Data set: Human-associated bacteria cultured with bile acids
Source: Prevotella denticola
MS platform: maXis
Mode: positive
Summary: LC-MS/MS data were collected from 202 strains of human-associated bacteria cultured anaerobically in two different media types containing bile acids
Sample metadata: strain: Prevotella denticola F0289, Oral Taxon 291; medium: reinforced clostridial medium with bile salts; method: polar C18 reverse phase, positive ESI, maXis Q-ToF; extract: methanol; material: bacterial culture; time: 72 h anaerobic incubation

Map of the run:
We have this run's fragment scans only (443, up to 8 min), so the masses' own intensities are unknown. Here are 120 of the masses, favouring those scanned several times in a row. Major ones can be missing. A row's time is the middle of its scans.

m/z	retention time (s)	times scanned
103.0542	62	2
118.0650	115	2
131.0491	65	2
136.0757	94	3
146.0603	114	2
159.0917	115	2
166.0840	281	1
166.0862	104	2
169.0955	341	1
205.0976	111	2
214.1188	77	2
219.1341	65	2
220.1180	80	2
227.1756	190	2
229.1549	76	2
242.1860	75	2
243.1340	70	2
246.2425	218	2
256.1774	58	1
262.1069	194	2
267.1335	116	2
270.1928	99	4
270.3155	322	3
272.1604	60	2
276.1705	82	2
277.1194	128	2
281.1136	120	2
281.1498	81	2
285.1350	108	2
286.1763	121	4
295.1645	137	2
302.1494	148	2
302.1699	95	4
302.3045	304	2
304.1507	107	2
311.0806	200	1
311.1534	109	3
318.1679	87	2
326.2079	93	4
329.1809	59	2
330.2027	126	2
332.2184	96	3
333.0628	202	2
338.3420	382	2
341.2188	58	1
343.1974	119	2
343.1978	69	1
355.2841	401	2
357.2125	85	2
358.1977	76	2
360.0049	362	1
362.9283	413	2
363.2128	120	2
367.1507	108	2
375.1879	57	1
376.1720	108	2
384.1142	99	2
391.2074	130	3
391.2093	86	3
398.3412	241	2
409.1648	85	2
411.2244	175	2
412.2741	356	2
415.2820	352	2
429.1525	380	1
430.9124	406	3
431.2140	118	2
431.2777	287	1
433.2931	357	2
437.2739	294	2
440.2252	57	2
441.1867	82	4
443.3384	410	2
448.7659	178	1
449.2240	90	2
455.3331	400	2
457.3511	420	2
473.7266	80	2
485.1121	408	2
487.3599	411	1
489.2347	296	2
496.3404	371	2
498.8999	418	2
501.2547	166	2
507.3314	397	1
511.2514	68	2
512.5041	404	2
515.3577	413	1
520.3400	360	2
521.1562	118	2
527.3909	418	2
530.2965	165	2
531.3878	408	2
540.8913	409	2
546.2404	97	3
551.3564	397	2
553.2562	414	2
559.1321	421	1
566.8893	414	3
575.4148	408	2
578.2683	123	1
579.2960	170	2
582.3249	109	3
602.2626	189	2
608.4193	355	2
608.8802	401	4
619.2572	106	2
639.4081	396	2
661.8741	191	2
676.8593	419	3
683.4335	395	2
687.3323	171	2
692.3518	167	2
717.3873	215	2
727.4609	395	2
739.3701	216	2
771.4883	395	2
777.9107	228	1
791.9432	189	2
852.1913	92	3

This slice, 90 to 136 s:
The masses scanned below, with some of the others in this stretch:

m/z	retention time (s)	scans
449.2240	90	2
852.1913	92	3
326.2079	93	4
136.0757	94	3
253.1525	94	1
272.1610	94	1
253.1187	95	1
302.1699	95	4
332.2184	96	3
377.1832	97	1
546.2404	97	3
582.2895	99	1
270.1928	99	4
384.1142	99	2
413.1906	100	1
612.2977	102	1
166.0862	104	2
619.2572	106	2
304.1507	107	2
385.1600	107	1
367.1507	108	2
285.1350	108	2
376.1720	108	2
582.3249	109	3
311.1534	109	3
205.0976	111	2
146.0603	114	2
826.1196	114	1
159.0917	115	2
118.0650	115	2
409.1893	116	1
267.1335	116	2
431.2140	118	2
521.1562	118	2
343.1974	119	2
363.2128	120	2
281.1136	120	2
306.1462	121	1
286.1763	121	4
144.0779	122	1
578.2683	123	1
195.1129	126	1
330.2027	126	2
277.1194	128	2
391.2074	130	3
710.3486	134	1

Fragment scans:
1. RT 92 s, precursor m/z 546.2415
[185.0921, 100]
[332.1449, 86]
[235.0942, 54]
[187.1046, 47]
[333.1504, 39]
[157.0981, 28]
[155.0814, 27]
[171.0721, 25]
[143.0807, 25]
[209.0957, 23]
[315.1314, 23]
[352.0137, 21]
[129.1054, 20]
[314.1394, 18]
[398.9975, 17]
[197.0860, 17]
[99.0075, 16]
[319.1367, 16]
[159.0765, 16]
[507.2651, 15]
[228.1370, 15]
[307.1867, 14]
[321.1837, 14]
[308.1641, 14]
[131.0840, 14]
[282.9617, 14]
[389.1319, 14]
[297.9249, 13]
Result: Best ion formula, uncertain: C22H36N5O11+.
Annotated peaks: 99.0075: C4H3O3+ | 143.0807: C6H11N2O2+ | 155.0814: C7H11N2O2+ | 157.0981: C7H13N2O2+ | 159.0765: C6H11N2O3+ | 185.0921: C8H13N2O3+ | 209.0957: C15H13O+ | 235.0942: C11H13N3O3+• | 307.1867: C13H27N2O6+ | 308.1641: C20H22NO2+ | 319.1367: C12H21N3O7+• | 321.1837: C20H23N3O+• | 332.1449: C13H22N3O7+

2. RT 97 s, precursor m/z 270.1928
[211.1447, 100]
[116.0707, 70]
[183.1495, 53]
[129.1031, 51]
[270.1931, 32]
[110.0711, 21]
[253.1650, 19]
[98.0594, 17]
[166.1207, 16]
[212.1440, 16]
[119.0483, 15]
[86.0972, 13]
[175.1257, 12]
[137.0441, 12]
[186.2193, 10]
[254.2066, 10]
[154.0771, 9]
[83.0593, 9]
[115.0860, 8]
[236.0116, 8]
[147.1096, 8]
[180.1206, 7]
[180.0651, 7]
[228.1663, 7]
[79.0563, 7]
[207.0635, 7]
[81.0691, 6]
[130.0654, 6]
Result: Best ion formula, uncertain: C12H24N5O2+.
Annotated peaks: 81.0691: C6H9+ loss of C6H15N5O2 | 86.0972: C5H12N+ loss of C7H12N4O2 | 98.0594: C5H8NO+ loss of C7H16N4O | 110.0711: C5H8N3+ loss of C7H16N2O2 | 115.0860: C5H11N2O+ loss of C7H13N3O | 116.0707: C5H10NO2+ loss of C7H14N4 | 119.0483: C8H7O+ | 129.1031: C6H13N2O+ loss of C6H11N3O | 130.0654: C9H8N+ | 166.1207: C8H14N4+• | 183.1495: C10H19N2O+ loss of C2H5N3O | 211.1447: C11H19N2O2+ loss of CH5N3 | 253.1650: C12H21N4O2+ loss of NH3 | 270.1931: C12H24N5O2+ precursor

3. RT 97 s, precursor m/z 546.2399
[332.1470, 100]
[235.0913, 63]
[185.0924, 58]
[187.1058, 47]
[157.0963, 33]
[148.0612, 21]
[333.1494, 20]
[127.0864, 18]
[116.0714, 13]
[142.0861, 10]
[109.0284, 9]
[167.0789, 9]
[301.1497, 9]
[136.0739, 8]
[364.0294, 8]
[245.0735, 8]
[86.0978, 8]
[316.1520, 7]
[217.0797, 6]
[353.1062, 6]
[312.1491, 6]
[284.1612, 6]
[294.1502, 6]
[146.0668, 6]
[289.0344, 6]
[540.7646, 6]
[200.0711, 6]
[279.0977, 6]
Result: C22H36N5O11+; most likely C22H35N5O11 as [M+H]+. No structure assigned. Class: Polypeptides.
Annotated peaks: 109.0284: C6H5O2+ | 116.0714: C5H10NO2+ | 127.0864: C6H11N2O+ | 142.0861: C7H12NO2+ | 157.0963: C7H13N2O2+ | 185.0924: C8H13N2O3+ | 200.0711: C12H10NO2+ | 245.0735: C4H13N4O8+ | 279.0977: C13H15N2O5+ | 284.1612: C13H22N3O4+ | 294.1502: C19H20NO2+
Structure candidates for C22H35N5O11 [M+H]+, most likely first: CC(C)C(NC(=O)C(N)CC(=O)O)C(=O)N1CCCC1C(=O)NC(CO)C(=O)NC(CCC(=O)O)C(=O)O (in silico) 0.22 | none of these 0.78

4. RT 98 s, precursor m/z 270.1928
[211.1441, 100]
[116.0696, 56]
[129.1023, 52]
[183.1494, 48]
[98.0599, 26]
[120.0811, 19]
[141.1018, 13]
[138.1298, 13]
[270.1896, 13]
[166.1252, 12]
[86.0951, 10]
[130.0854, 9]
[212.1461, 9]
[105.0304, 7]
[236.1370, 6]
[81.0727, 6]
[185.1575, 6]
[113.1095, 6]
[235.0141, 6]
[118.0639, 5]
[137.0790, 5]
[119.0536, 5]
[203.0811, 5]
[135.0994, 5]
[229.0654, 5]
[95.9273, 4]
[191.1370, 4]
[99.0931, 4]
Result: Best ion formula, uncertain: C12H24N5O2+.
Annotated peaks: 98.0599: C5H8NO+ loss of C7H16N4O | 120.0811: C8H10N+ loss of C4H14N4O2 | 129.1023: C6H13N2O+ loss of C6H11N3O | 130.0854: C6H12NO2+ loss of C6H12N4 | 141.1018: C7H13N2O+ loss of C5H11N3O | 183.1494: C10H19N2O+ loss of C2H5N3O | 211.1441: C11H19N2O2+ loss of CH5N3 | 270.1896: C12H24N5O2+ precursor
Structure candidates for C12H23N5O2 [M+H]+, most likely first: cyclo(L-Leu-Arg), CC(C)CC1NC(=O)C(CCCNC(=N)N)NC1=O 0.38 | CCC(C)C1NC(=O)C(CCCNC(=N)N)NC1=O (in silico) 0.03 | none of these 0.59

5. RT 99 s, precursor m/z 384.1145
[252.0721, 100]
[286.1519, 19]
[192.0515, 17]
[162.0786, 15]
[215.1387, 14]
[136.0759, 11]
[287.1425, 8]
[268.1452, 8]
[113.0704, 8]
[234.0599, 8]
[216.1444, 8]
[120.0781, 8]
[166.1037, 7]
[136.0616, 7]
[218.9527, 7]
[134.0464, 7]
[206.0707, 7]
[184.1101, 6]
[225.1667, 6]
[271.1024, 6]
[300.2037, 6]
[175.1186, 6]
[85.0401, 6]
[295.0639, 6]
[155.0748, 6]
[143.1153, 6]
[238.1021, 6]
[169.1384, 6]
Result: Tentatively S-N6-succinyladenosine, O=C(O)CC(Nc1ncnc2c1ncn2C1OC(CO)C(O)C1O)C(=O)O (C14H17N5O8, [M+H]+).
Annotated peaks: 85.0401: C3H5N2O+ | 113.0704: C5H9N2O+ | 134.0464: C5H4N5+ | 136.0616: C5H6N5+ | 136.0759: C8H10NO+ | 162.0786: C9H10N2O+• | 192.0515: C7H6N5O2+ loss of C7H12O6 | 206.0707: C13H8N3+ | 234.0599: C8H12NO7+ loss of C6H6N4O | 252.0721: C9H10N5O4+ loss of C5H8O4 | 271.1024: C10H15N4O5+ loss of C4H3NO3
Structure candidates for C14H17N5O8 [M+H]+, most likely first: S-N6-succinyladenosine, O=C(O)CC(Nc1ncnc2c1ncn2C1OC(CO)C(O)C1O)C(=O)O 0.60 | none of these 0.40

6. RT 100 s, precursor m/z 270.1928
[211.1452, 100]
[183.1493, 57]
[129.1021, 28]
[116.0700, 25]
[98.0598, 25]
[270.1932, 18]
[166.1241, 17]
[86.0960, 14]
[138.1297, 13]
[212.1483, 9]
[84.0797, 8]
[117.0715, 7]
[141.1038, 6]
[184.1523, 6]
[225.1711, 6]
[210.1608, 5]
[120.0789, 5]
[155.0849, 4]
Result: Best ion formula, uncertain: C12H24N5O2+.
Annotated peaks: 86.0960: C5H12N+ loss of C7H12N4O2 | 98.0598: C5H8NO+ loss of C7H16N4O | 116.0700: C5H10NO2+ loss of C7H14N4 | 129.1021: C6H13N2O+ loss of C6H11N3O | 183.1493: C10H19N2O+ loss of C2H5N3O | 210.1608: C11H20N3O+ loss of CH4N2O | 211.1452: C11H19N2O2+ loss of CH5N3 | 225.1711: C11H21N4O+ loss of CH3NO | 270.1932: C12H24N5O2+ precursor
Structure candidates for C12H23N5O2 [M+H]+, most likely first: cyclo(L-Leu-Arg), CC(C)CC1NC(=O)C(CCCNC(=N)N)NC1=O 0.38 | CCC(C)C1NC(=O)C(CCCNC(=N)N)NC1=O (in silico) 0.04 | none of these 0.58

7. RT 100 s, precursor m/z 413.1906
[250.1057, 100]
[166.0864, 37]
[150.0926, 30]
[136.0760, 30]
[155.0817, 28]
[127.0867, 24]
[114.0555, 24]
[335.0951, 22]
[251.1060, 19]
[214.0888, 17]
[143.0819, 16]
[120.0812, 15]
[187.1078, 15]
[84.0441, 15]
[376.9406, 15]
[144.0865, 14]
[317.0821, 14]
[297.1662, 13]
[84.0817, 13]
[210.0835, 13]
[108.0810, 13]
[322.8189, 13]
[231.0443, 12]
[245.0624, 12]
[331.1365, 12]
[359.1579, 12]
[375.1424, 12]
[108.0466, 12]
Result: Best ion formula, uncertain: C17H30N2NaO8+. This ion alone may not settle the call.
Annotated peaks: 84.0441: C4H6NO+ | 84.0817: C5H10N+ | 108.0810: C7H10N+ | 114.0555: C5H8NO2+ | 120.0812: C8H10N+ | 127.0867: C6H11N2O+ | 136.0760: C8H10NO+ | 143.0819: C6H11N2O2+ | 155.0817: C7H11N2O2+ | 166.0864: C9H12NO2+ | 187.1078: C8H15N2O3+ | 245.0624: C8H14NaO7+ loss of C9H16N2O | 250.1057: C11H17NNaO4+ loss of C6H13NO4 | 331.1365: C13H24NaO8+ loss of C4H6N2

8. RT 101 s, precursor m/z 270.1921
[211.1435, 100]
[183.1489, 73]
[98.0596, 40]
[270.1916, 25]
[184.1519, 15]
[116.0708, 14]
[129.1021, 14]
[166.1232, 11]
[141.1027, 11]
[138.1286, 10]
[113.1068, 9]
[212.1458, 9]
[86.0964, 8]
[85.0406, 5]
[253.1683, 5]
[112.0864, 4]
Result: C12H24N5O2+; most likely C12H23N5O2 as [M+H]+. No structure assigned. Class: Carboxylic acids and derivatives.
Annotated peaks: 85.0406: C3H5N2O+ loss of C9H19N3O | 86.0964: C5H12N+ loss of C7H12N4O2 | 98.0596: C5H8NO+ loss of C7H16N4O | 112.0864: C5H10N3+ loss of C7H14N2O2 | 113.1068: C6H13N2+ loss of C6H11N3O2 | 116.0708: C5H10NO2+ loss of C7H14N4 | 129.1021: C6H13N2O+ loss of C6H11N3O | 138.1286: C9H16N+ loss of C3H8N4O2 | 141.1027: C7H13N2O+ loss of C5H11N3O | 166.1232: C10H16NO+ loss of C2H8N4O | 183.1489: C10H19N2O+ loss of C2H5N3O | 211.1435: C11H19N2O2+ loss of CH5N3 | 270.1916: C12H24N5O2+ precursor
Structure candidates for C12H23N5O2 [M+H]+, most likely first: cyclo(L-Leu-Arg), CC(C)CC1NC(=O)C(CCCNC(=N)N)NC1=O 0.44 | CCC(C)C1NC(=O)C(CCCNC(=N)N)NC1=O (in silico) 0.07 | none of these 0.49

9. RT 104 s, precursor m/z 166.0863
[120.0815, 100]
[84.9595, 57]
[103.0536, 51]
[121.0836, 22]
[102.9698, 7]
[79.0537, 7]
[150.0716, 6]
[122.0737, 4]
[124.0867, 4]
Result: Tentatively Phenylalanine, NC(Cc1ccccc1)C(=O)O (C9H11NO2, [M+H]+).
Annotated peaks: 79.0537: C6H7+ loss of C3H5NO2 | 103.0536: C8H7+ loss of CH5NO2 | 120.0815: C8H10N+ loss of CH2O2
Structure candidates for C9H11NO2 [M+H]+, most likely first: Phenylalanine, NC(Cc1ccccc1)C(=O)O 0.59 | none of these 0.41

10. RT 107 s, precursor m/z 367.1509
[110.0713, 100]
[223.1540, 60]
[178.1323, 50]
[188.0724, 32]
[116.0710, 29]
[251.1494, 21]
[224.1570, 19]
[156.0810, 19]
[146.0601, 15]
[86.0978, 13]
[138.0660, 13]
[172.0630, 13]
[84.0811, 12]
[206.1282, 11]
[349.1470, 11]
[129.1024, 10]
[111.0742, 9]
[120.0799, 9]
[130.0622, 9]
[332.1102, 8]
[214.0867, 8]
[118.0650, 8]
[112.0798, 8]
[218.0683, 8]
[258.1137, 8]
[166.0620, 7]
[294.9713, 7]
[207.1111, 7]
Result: C17H23N2O7+; most likely C17H22N2O7 as [M+H]+. No structure assigned.

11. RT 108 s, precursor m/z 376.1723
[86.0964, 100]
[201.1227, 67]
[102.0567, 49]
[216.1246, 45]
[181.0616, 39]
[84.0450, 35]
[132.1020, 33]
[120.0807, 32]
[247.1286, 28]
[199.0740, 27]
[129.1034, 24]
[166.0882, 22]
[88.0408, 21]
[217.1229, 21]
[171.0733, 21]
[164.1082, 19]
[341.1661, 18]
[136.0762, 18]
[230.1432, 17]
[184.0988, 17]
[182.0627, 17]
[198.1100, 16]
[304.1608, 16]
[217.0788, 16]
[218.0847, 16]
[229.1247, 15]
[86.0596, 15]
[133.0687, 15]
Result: C15H26N3O8+; most likely C15H25N3O8 as [M+H]+. No structure assigned. A better scan would help confirm this.
Annotated peaks: 84.0450: C4H6NO+ | 86.0596: C4H8NO+ | 86.0964: C5H12N+ | 120.0807: C8H10N+ | 132.1020: C6H14NO2+ | 136.0762: C8H10NO+ | 181.0616: C8H9N2O3+ loss of C7H17NO5 | 184.0988: C12H12N2+• | 199.0740: C11H9N3O+• | 201.1227: C9H17N2O3+ loss of C6H9NO5 | 216.1246: C13H16N2O+• | 217.1229: C14H17O2+ | 247.1286: C10H19N2O5+ loss of C5H7NO3
Structure candidates for C15H25N3O8 [M+H]+, most likely first: Glu-Asp-Leu, CC(C)CC(NC(=O)C(CC(=O)O)NC(=O)C(N)CCC(=O)O)C(=O)O 0.18 | Glu-Asp-Ile, CCC(C)C(NC(=O)C(CC(=O)O)NC(=O)C(N)CCC(=O)O)C(=O)O 0.08 | Asp-Glu-Leu, CC(C)CC(NC(=O)C(CCC(=O)O)NC(=O)C(N)CC(=O)O)C(=O)O 0.07 | Asp-Glu-Ile, CCC(C)C(NC(=O)C(CCC(=O)O)NC(=O)C(N)CC(=O)O)C(=O)O 0.05 | Asp-Ile-Glu, CCC(C)C(NC(=O)C(N)CC(=O)O)C(=O)NC(CCC(=O)O)C(=O)O 0.04 | none of these 0.58

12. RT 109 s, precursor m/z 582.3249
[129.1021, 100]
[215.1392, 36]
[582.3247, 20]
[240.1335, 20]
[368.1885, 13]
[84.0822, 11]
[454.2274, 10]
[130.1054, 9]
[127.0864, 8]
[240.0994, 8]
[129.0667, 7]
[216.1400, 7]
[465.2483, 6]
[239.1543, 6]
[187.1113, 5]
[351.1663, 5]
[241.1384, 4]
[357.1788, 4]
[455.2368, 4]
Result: C26H44N7O8+; most likely C26H43N7O8 as [M+H]+. No structure assigned.
Annotated peaks: 127.0864: C6H11N2O+ | 129.0667: C5H9N2O2+ | 129.1021: C6H13N2O+ | 187.1113: C13H15O+ | 215.1392: C10H19N2O3+ | 239.1543: C16H19N2+ | 240.0994: C11H10N7+ | 240.1335: C11H18N3O3+ | 351.1663: C16H23N4O5+ | 368.1885: C11H26N7O7+ | 454.2274: C20H32N5O7+ loss of C6H12N2O | 455.2368: C22H35N2O8+ loss of C4H9N5 | 582.3247: C26H44N7O8+ precursor
Structure candidates for C26H43N7O8 [M+H]+, most likely first: CC(C)C(NC(=O)C1CCCN1C(=O)C(CCCCN)NC(=O)C(CCC(N)=O)NC(=O)C1CCC(=O)N1)C(=O)O (in silico) 0.14 | none of these 0.86

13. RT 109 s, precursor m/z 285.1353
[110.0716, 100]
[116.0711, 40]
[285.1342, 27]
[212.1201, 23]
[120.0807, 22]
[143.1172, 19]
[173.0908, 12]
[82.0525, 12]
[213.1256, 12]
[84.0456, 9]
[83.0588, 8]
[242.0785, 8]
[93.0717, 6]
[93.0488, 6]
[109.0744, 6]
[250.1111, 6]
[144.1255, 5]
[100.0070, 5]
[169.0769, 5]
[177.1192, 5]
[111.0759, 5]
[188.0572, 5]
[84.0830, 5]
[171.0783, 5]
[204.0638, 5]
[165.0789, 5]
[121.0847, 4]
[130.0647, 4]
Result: C15H17N4O2+; most likely C15H16N4O2 as [M+H]+. No structure assigned. A better scan would help confirm this.
Annotated peaks: 110.0716: C5H8N3+ loss of C10H9NO2 | 116.0711: C5H10NO2+ loss of C10H7N3 | 120.0807: C8H10N+ loss of C7H7N3O2 | 130.0647: C9H8N+ loss of C6H9N3O2 | 169.0769: C11H9N2+ loss of C4H8N2O2 | 213.1256: C13H15N3+• | 285.1342: C15H17N4O2+ precursor
Structure candidates, most likely first: CYCLO(-HIS-PHE), O=C1NC(Cc2cnc[nH]2)C(=O)NC1Cc1ccccc1 as [M+H]+ 0.25 | Histidinyl-Phenylalanine, NC(Cc1cnc[nH]1)C(=O)NC(Cc1ccccc1)C(=O)O as [M+H-H2O]+ 0.03 | none of these 0.72

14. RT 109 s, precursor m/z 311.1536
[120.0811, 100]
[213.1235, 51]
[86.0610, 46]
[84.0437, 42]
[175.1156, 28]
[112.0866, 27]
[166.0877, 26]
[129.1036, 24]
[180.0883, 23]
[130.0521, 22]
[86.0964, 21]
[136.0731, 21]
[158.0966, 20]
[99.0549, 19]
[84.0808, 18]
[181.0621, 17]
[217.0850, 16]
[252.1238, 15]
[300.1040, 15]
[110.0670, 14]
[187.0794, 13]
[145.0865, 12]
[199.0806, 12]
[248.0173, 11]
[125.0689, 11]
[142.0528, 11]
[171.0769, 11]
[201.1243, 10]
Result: By mass alone: 158.0966 C11H12N+, 145.0865 C7H13O3+, 120.0811 C8H10N+, 112.0866 C5H10N3+, 99.0549 C4H7N2O+, 86.0964 C5H12N+, 84.0808 C5H10N+, 84.0437 C4H6NO+. Commonly read as 120.0811 (phenylalanine immonium), 86.0964 (leucine or isoleucine immonium), 84.0808 (lysine or pipecolate immonium), though other structures fit.

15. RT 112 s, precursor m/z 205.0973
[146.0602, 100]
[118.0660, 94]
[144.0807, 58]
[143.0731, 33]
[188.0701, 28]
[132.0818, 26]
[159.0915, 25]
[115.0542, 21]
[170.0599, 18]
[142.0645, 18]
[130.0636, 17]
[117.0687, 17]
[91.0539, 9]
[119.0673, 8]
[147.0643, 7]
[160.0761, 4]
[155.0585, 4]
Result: Neutral formula C11H12N2O2 ([M+H]+); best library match Tryptophan, SMILES NC(Cc1c[nH]c2ccccc12)C(=O)O. Belongs to Indoles and derivatives.
Annotated peaks: 91.0539: C7H7+ loss of C4H6N2O2 | 115.0542: C9H7+ loss of C2H6N2O2 | 118.0660: C8H8N+ from *c1c[nH]c2ccccc12 | 142.0645: C10H8N+ loss of CH5NO2 | 143.0731: C10H9N+• | 144.0807: C10H10N+ loss of CH3NO2 | 146.0602: C9H8NO+ loss of C2H5NO | 159.0915: C10H11N2+ tryptophan immonium | 170.0599: C11H8NO+ loss of H2O + NH3 | 188.0701: C11H10NO2+ loss of NH3

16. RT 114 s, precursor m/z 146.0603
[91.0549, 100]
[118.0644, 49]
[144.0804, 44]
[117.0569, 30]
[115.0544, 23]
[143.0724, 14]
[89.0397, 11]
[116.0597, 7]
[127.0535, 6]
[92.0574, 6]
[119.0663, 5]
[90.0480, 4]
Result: Composition C9H8NO+; not identified further. Class: Indoles and derivatives. Possibly formed in the source.
Annotated peaks: 91.0549: C7H7+ loss of C2HNO | 117.0569: C8H7N+• | 118.0644: C8H8N+ loss of CO

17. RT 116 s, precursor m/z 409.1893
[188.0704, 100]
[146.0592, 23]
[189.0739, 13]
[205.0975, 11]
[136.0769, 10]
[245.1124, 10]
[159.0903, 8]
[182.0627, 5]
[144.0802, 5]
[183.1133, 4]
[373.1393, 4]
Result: Appears at about the same time as scan 15, and the two masses fit one molecule, C11H12N2O2, as [M+H]+ there and [2M+H]+ here. The ion is then C22H25N4O4+.
Annotated peaks: 144.0802: C10H10N+ | 146.0592: C9H8NO+ | 183.1133: C9H15N2O2+ | 188.0704: C11H10NO2+ | 205.0975: C11H13N2O2+

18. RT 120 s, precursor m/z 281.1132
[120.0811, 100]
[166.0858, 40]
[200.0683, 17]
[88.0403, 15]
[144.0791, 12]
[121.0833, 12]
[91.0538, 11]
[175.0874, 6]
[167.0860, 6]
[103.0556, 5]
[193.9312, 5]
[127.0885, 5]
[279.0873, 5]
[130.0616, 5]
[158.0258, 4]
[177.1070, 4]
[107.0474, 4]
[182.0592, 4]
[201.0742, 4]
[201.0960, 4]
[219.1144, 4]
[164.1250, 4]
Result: Asp-Phe, NC(CC(=O)O)C(=O)NC(Cc1ccccc1)C(=O)O or a close isomer (C13H16N2O5, [M+H]+). Class: Carboxylic acids and derivatives.
Annotated peaks: 88.0403: C3H6NO2+ loss of C10H11NO3 | 91.0538: C7H7+ loss of C6H10N2O5 | 120.0811: C8H10N+ loss of C5H7NO5 | 166.0858: C9H12NO2+ loss of C4H5NO3 | 175.0874: C10H11N2O+ loss of C3H6O4 | 182.0592: C12H8NO+ | 200.0683: C9H12O5+•

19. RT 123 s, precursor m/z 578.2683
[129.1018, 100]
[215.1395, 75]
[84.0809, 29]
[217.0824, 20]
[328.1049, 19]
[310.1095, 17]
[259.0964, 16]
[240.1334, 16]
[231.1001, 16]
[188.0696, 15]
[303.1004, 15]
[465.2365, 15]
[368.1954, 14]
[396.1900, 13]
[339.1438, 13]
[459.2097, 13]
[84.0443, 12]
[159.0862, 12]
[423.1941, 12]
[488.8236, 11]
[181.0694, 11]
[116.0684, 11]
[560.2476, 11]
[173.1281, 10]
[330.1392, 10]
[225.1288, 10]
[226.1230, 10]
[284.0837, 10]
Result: By mass alone: 84.0809 C5H10N+, 84.0443 C4H6NO+. Commonly read as 84.0809 (lysine or pipecolate immonium), though other structures fit.

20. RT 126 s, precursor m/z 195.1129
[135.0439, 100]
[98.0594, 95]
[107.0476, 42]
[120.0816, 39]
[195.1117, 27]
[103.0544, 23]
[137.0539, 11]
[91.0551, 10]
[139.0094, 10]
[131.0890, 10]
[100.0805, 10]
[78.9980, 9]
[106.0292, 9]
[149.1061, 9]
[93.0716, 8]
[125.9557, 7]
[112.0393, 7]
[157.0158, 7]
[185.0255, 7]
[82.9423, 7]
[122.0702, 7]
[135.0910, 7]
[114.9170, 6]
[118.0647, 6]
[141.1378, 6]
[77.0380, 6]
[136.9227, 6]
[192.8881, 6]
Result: Composition C10H15N2O2+; not identified further.
Annotated peaks: 77.0380: C6H5+ loss of C4H10N2O2 | 91.0551: C7H7+ loss of C3H8N2O2 | 98.0594: C5H8NO+ loss of C5H7NO | 103.0544: C8H7+ loss of C2H8N2O2 | 106.0292: C6H4NO+ loss of C4H11NO | 112.0393: C5H6NO2+ loss of C5H9N | 118.0647: C8H8N+ loss of C2H7NO2 | 120.0816: C8H10N+ loss of C2H5NO2 | 135.0439: C8H7O2+ loss of C2H8N2 | 135.0910: C8H11N2+ loss of C2H4O2 | 195.1117: C10H15N2O2+ precursor

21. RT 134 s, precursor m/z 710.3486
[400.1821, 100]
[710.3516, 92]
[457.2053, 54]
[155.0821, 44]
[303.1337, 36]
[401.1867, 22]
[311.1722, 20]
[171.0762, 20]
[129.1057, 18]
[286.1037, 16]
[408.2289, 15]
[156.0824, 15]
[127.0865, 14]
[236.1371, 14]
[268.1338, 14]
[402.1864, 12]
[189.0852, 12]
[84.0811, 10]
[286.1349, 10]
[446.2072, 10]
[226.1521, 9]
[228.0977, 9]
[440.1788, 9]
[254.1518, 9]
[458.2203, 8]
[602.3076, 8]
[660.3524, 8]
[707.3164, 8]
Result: By mass alone: 171.0762 C7H11N2O3+, 84.0811 C5H10N+.

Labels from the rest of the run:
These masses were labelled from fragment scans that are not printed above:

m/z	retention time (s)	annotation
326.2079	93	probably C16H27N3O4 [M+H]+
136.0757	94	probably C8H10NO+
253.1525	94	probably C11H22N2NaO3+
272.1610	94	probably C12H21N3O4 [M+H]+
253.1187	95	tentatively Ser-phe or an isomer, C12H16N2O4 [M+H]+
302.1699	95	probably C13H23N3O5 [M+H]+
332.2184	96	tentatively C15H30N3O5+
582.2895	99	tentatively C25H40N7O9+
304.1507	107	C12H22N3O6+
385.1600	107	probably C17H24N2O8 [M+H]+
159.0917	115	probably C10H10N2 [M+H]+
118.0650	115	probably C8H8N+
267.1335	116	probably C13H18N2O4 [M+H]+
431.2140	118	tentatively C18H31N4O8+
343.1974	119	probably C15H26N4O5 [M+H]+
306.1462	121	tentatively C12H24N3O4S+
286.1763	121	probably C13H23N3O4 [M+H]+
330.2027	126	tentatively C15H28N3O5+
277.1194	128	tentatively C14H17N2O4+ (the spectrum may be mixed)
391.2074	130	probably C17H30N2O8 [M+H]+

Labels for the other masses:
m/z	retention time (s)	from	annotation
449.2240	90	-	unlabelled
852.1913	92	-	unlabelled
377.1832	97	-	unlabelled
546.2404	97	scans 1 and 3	probably C22H35N5O11 [M+H]+
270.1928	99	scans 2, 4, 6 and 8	probably C12H23N5O2 [M+H]+
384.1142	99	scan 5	tentatively S-N6-succinyladenosine, C14H17N5O8 [M+H]+
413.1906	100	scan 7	tentatively C17H30N2NaO8+
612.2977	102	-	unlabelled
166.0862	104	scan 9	tentatively Phenylalanine, C9H11NO2 [M+H]+
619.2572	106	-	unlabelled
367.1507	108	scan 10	probably C17H22N2O7 [M+H]+
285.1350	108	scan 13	probably C15H16N4O2 [M+H]+
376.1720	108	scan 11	probably C15H25N3O8 [M+H]+
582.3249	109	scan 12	probably C26H43N7O8 [M+H]+
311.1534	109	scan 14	unlabelled
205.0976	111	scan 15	putatively Tryptophan, C11H12N2O2 [M+H]+
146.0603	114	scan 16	C9H8NO+
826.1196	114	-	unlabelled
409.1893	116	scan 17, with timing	probably [2M+H]+ of the molecule that gives 205.0976 (putatively Tryptophan)
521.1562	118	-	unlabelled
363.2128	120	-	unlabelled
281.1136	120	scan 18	Asp-Phe or an isomer, C13H16N2O5 [M+H]+
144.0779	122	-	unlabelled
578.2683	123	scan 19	unlabelled
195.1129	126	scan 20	C10H15N2O2+
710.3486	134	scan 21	unlabelled

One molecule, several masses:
- At 111 s, 2 masses probably come from one molecule, putatively Tryptophan (C11H12N2O2): 205.0976 [M+H]+ and 409.1893 [2M+H]+.